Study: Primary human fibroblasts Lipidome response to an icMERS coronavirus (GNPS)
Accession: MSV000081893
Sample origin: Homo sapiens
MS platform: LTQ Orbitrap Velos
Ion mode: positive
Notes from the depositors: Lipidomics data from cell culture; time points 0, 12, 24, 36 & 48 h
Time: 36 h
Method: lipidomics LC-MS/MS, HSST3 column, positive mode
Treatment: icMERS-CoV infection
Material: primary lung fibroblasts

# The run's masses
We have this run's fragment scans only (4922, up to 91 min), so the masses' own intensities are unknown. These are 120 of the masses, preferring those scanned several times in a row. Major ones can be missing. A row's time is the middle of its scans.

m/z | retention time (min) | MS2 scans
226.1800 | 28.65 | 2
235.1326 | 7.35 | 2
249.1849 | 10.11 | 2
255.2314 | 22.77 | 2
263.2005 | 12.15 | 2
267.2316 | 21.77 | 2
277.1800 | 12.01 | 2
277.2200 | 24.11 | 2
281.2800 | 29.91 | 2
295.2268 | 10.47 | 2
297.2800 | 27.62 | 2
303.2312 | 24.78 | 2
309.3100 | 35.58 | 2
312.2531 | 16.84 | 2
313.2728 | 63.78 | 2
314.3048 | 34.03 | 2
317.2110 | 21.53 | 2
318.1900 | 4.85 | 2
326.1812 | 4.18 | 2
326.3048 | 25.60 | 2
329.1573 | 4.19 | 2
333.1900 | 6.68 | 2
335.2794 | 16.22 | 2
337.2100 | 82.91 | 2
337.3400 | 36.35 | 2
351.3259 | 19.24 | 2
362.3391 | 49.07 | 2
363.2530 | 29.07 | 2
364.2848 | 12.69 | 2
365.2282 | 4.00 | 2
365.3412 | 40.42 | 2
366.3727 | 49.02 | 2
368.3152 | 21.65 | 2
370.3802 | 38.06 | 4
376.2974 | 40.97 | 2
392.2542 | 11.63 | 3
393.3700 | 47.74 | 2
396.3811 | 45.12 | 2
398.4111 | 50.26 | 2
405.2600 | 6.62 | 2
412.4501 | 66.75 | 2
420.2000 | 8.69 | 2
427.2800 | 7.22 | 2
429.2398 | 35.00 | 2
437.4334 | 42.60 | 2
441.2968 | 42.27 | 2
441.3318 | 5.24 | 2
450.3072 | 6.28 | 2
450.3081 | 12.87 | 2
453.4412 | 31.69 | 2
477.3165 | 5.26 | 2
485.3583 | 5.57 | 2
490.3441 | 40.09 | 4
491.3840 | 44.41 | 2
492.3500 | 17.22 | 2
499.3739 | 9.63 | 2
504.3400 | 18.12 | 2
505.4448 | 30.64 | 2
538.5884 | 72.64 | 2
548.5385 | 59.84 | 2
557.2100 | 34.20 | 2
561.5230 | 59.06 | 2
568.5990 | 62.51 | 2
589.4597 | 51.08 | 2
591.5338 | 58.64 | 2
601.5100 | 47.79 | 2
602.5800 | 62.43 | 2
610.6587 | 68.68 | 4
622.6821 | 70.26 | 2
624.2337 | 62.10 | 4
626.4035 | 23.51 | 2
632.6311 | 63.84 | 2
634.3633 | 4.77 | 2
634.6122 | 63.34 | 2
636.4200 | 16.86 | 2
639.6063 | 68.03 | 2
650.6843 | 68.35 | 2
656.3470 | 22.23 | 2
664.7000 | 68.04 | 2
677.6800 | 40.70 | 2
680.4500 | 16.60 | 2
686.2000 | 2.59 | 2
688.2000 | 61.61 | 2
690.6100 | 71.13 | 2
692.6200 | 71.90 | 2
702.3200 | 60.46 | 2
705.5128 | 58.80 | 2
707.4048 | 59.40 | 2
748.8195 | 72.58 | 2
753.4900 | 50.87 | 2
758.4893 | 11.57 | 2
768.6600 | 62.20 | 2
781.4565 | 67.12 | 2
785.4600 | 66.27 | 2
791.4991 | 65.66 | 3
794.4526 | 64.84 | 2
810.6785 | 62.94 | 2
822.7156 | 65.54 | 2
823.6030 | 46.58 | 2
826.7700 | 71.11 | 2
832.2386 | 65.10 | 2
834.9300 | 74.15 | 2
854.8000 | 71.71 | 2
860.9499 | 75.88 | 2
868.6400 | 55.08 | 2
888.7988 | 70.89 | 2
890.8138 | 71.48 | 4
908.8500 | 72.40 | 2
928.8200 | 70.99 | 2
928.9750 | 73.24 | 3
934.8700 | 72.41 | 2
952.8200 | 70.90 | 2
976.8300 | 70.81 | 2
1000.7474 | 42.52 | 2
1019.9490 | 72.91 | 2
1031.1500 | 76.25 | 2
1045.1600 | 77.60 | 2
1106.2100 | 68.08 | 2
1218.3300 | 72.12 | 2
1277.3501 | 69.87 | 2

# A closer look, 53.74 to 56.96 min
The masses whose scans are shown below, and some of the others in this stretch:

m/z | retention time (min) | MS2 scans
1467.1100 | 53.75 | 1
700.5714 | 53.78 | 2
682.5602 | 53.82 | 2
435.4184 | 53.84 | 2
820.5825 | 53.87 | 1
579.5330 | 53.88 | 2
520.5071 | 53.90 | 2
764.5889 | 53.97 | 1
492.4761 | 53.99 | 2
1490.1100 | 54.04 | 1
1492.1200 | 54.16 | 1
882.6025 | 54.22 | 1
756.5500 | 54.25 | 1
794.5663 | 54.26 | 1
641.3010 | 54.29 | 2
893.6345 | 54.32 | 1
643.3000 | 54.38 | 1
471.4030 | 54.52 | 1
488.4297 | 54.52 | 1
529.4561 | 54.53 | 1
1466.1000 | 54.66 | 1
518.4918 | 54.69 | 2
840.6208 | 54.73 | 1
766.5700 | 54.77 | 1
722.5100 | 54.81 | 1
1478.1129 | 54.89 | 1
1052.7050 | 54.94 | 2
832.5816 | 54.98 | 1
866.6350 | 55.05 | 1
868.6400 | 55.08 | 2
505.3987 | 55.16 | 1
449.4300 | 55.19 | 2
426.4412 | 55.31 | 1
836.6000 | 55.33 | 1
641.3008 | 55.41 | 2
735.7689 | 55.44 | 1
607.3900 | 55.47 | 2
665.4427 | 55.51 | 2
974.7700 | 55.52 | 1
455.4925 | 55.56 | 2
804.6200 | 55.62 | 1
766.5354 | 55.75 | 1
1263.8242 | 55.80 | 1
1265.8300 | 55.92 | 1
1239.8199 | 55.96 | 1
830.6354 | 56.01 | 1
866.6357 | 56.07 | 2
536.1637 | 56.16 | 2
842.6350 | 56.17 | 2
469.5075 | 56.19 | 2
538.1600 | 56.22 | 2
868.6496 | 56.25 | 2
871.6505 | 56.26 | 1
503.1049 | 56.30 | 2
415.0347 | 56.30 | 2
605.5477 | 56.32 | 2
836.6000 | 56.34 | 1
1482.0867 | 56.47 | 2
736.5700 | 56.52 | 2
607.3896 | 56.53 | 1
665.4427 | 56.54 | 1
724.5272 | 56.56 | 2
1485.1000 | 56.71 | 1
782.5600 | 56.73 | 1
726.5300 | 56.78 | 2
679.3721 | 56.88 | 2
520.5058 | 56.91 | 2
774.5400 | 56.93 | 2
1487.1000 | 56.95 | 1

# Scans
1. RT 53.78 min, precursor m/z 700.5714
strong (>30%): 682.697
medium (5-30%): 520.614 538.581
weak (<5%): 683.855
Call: Ion formula C40H78NO8+; adduct and structure open. A better scan would help confirm this. Some main peaks are unassigned, so the spectrum may be mixed.

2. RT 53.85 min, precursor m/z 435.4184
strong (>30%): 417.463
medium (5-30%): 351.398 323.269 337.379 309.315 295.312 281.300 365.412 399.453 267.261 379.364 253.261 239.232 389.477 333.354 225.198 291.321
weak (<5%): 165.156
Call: Ion formula C29H55O2+; adduct and structure open. A better scan would help confirm this. Some main peaks are unassigned, so the spectrum may be mixed.

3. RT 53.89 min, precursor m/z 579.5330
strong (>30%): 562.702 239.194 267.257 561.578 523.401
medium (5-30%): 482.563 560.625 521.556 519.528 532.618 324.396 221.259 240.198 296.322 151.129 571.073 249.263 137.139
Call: Ion formula C37H71O4+; adduct and structure open. A better scan would help confirm this.

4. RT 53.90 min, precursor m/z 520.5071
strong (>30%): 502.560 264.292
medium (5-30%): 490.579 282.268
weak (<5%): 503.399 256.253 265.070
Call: Ion formula C34H66NO2+; adduct and structure open. A better scan would help confirm this. Some main peaks are unassigned, so the spectrum may be mixed.

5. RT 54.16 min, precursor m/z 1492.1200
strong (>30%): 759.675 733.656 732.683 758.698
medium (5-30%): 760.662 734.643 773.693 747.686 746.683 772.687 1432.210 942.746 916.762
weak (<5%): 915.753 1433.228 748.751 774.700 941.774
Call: Ion formula probably C82H161N2O16P2+. This ion alone may not settle the call. Some main peaks are unassigned, so the spectrum may be mixed.

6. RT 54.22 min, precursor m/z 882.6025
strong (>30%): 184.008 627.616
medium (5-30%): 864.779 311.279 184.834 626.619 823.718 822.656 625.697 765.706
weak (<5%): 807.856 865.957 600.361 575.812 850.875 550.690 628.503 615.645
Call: Ion formula probably C52H85NO8P+. A better scan would help confirm this.

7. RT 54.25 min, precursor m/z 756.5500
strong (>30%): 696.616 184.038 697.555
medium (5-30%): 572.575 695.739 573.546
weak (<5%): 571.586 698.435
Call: Ion formula probably C42H79NO8P+. Confidence 0.78. Class: Glycerophospholipids.
Peak assignments: m/z 573.546 C35H73O5+; m/z 572.575 C39H74NO+

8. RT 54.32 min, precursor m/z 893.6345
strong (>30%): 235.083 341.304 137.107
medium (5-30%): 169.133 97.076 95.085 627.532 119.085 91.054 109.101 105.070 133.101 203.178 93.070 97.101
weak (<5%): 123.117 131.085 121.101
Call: By mass alone: 137.107 C8H13N2+, 133.101 C10H13+, 119.085 C9H11+, 109.101 C8H13+, 105.070 C8H9+, 97.101 C7H13+, 97.076 C5H9N2+, 95.085 C7H11+, 93.070 C7H9+, 91.054 C7H7+.

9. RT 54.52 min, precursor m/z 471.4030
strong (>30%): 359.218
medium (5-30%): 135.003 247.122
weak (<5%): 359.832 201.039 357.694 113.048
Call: Ion formula probably C28H55O5+. A better scan would help confirm this. Some main peaks are unassigned, so the spectrum may be mixed.

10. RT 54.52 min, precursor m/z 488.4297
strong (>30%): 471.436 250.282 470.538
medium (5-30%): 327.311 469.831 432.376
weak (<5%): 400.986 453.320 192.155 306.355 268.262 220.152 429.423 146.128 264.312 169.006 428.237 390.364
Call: Ion formula probably C28H58NO5+. This ion alone may not settle the call. Some main peaks are unassigned, so the spectrum may be mixed.

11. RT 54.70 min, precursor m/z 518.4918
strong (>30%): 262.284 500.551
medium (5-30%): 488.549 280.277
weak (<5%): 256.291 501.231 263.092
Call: Ion formula C34H64NO2+; adduct and structure open. A better scan would help confirm this. Some main peaks are unassigned, so the spectrum may be mixed.

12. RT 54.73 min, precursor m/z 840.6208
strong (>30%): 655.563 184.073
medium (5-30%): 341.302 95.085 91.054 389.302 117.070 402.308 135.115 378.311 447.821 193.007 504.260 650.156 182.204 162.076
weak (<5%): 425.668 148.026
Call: By mass alone: 117.070 C9H9+, 95.085 C7H11+, 91.054 C7H7+.

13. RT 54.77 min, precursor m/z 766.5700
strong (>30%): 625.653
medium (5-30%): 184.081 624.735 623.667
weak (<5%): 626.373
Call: Ion formula probably C44H81NO7P+. A better scan would help confirm this. Some main peaks are unassigned, so the spectrum may be mixed.

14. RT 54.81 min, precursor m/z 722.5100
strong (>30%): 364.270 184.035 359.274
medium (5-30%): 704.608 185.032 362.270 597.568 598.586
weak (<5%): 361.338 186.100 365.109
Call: Ion formula C41H73NO7P+; adduct and structure open. A better scan would help confirm this.

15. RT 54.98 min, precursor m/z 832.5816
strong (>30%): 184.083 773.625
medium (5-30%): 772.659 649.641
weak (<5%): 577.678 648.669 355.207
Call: Ion formula probably C48H83NO8P+. A better scan would help confirm this.

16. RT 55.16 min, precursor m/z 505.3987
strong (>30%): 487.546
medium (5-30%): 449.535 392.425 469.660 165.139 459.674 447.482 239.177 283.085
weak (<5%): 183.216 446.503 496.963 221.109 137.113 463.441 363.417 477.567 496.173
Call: Reads as siloxane background ion. A better scan would help confirm this. Confidence 0.93.

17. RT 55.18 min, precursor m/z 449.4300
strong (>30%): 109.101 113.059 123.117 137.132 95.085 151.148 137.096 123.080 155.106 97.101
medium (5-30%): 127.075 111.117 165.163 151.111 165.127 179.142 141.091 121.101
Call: By mass alone: 165.163 C12H21+, 151.148 C11H19+, 137.132 C10H17+, 123.117 C9H15+, 121.101 C9H13+, 111.117 C8H15+, 109.101 C8H13+, 97.101 C7H13+, 95.085 C7H11+.

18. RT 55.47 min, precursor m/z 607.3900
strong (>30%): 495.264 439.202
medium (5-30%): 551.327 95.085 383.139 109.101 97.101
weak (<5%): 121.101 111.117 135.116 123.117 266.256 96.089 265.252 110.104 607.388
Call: Likely formula C38H55O4P ([M+H]+, ion C38H56O4P+). Confidence 0.90.
Chance of each structure for C38H55O4P [M+H]+: CC(C)(C)c1ccc(OP(=O)(Oc2ccc(C(C)(C)C)cc2C(C)(C)C)Oc2ccc(C(C)(C)C)cc2C(C)(C)C)cc1 (in silico) (0.15); (2-tert-butylphenyl) bis(2,4-ditert-butylphenyl) phosphate, CC(C)(C)c1ccc(OP(=O)(Oc2ccccc2C(C)(C)C)Oc2ccc(C(C)(C)C)cc2C(C)(C)C)c(C(C)(C)C)c1 (0.04); other (0.81)
Peak assignments: m/z 607.388 C38H56O4P+ (precursor); m/z 551.327 C34H48O4P+ loss of C4H8; m/z 495.264 C30H40O4P+; m/z 439.202 C26H32O4P+; m/z 383.139 C22H24O4P+; m/z 121.101 C9H13+; m/z 109.101 C8H13+; m/z 97.101 C7H13+; m/z 95.085 C7H11+

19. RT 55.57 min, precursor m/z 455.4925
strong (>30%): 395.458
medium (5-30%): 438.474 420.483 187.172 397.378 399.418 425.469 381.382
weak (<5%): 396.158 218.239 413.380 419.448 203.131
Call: Tentative formulas, best first: C29H63N2O+ 0.15.

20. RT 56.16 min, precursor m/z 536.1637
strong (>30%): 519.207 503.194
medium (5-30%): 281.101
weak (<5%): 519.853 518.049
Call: Reads as siloxane background ion. A better scan would help confirm this. Confidence 0.93.

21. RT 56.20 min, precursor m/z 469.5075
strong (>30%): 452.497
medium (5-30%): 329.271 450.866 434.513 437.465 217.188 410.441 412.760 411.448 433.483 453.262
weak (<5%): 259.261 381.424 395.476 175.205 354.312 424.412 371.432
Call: Ion formula probably C30H65N2O+. A better scan would help confirm this.

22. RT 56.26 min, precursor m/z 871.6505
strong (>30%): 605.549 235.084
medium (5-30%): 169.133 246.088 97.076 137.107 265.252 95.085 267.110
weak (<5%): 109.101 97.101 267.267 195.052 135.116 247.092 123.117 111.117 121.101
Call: By mass alone: 137.107 C8H13N2+, 97.076 C5H9N2+, 95.085 C7H11+.

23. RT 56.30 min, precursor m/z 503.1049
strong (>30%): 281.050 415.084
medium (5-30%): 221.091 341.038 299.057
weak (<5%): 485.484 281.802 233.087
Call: Reads as siloxane background ion. A better scan would help confirm this. Confidence 0.93.

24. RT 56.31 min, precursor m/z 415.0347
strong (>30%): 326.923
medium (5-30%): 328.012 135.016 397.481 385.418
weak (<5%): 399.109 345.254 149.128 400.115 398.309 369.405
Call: Reads as inorganic or metal-containing ion. A better scan would help confirm this. Confidence 0.74.

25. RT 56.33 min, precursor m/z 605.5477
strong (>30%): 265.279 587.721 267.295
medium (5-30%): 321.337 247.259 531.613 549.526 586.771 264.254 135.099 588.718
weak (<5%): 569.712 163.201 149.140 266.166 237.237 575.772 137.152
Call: Ion formula C39H73O4+; adduct and structure open. A better scan would help confirm this.

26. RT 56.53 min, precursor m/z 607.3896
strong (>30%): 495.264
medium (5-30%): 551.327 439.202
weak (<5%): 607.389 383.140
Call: Likely formula C38H55O4P ([M+H]+, ion C38H56O4P+). Confidence 0.88. Class: Organic phosphoric acids and derivatives.
Chance of each structure for C38H55O4P [M+H]+: CC(C)(C)c1ccc(OP(=O)(Oc2ccc(C(C)(C)C)cc2C(C)(C)C)Oc2ccc(C(C)(C)C)cc2C(C)(C)C)cc1 (in silico) (0.16); (2-tert-butylphenyl) bis(2,4-ditert-butylphenyl) phosphate, CC(C)(C)c1ccc(OP(=O)(Oc2ccccc2C(C)(C)C)Oc2ccc(C(C)(C)C)cc2C(C)(C)C)c(C(C)(C)C)c1 (0.04); other (0.80)
Peak assignments: m/z 607.389 C38H56O4P+ (precursor); m/z 551.327 C34H48O4P+ loss of C4H8; m/z 495.264 C30H40O4P+; m/z 439.202 C26H32O4P+

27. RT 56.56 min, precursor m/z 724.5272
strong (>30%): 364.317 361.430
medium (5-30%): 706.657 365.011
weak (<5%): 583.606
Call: Ion formula C41H75NO7P+; adduct and structure open. A better scan would help confirm this. Some main peaks are unassigned, so the spectrum may be mixed.

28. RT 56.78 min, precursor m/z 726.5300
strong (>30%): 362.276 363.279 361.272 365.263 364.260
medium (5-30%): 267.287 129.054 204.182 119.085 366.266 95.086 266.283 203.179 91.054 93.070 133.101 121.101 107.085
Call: By mass alone: 133.101 C10H13+, 121.101 C9H13+, 119.085 C9H11+, 107.085 C8H11+, 95.086 C7H11+, 93.070 C7H9+, 91.054 C7H7+.

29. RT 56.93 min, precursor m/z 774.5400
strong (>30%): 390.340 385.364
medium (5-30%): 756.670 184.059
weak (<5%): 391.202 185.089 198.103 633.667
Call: Ion formula C45H77NO7P+; adduct and structure open. Confidence 0.96. Class: Glycerophospholipids. A better scan would help confirm this.
Peak assignments: m/z 385.364 C24H49O3+; m/z 184.059 C8H10NO4+

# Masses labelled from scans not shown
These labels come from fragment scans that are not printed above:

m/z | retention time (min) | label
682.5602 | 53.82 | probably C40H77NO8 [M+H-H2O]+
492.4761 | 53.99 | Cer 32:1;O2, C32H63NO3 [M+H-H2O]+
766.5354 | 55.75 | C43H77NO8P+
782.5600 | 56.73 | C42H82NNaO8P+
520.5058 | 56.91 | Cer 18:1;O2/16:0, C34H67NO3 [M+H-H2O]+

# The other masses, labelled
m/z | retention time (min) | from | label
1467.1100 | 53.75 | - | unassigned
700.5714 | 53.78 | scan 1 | probably C40H78NO8+ (the spectrum may be mixed)
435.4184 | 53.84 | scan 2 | probably C29H55O2+ (the spectrum may be mixed)
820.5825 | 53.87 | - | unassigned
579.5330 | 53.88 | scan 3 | probably C37H71O4+
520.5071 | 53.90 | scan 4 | probably C34H66NO2+ (the spectrum may be mixed)
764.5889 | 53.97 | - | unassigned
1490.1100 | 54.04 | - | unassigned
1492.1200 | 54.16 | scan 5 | tentatively C82H161N2O16P2+ (the spectrum may be mixed)
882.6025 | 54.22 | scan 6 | tentatively C52H85NO8P+
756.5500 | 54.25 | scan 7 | tentatively C42H79NO8P+
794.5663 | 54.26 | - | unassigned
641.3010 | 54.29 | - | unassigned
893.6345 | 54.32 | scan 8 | unassigned
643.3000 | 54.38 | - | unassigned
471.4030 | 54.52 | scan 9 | tentatively C28H55O5+ (the spectrum may be mixed)
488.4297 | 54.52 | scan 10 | tentatively C28H58NO5+ (the spectrum may be mixed)
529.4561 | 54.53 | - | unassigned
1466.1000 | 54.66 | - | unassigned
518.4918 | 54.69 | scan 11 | probably C34H64NO2+ (the spectrum may be mixed)
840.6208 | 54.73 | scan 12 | unassigned
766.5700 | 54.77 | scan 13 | tentatively C44H81NO7P+ (the spectrum may be mixed)
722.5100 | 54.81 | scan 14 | probably C41H73NO7P+
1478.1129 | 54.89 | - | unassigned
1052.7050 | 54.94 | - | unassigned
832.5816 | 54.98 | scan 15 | tentatively C48H83NO8P+
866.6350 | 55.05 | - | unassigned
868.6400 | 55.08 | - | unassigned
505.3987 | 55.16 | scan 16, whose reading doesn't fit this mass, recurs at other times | unassigned (perhaps background, or a peak's tail)
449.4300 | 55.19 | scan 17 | unassigned
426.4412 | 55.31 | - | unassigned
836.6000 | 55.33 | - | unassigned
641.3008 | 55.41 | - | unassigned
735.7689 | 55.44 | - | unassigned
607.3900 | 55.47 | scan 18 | probably C38H55O4P [M+H]+
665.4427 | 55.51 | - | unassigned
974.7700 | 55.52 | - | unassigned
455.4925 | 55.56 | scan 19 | unassigned
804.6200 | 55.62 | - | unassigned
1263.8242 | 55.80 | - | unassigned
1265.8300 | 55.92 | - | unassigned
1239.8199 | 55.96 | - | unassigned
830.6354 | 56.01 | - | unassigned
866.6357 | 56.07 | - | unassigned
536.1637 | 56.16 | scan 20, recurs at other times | probably a siloxane background ion (perhaps background, or a peak's tail)
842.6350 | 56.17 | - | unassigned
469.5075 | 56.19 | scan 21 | tentatively C30H65N2O+
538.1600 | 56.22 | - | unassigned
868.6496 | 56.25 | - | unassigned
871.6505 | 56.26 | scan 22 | unassigned
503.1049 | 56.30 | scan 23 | probably a siloxane background ion
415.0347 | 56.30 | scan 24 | probably an inorganic or metal-containing ion
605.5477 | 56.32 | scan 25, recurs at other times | probably C39H73O4+ (perhaps background, or a peak's tail)
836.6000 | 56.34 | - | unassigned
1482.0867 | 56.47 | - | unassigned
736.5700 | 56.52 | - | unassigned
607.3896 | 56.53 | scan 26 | probably C38H55O4P [M+H]+
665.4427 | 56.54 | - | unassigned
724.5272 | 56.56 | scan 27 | probably C41H75NO7P+ (the spectrum may be mixed)
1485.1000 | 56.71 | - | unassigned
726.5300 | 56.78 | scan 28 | unassigned
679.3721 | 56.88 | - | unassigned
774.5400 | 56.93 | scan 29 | probably C45H77NO7P+
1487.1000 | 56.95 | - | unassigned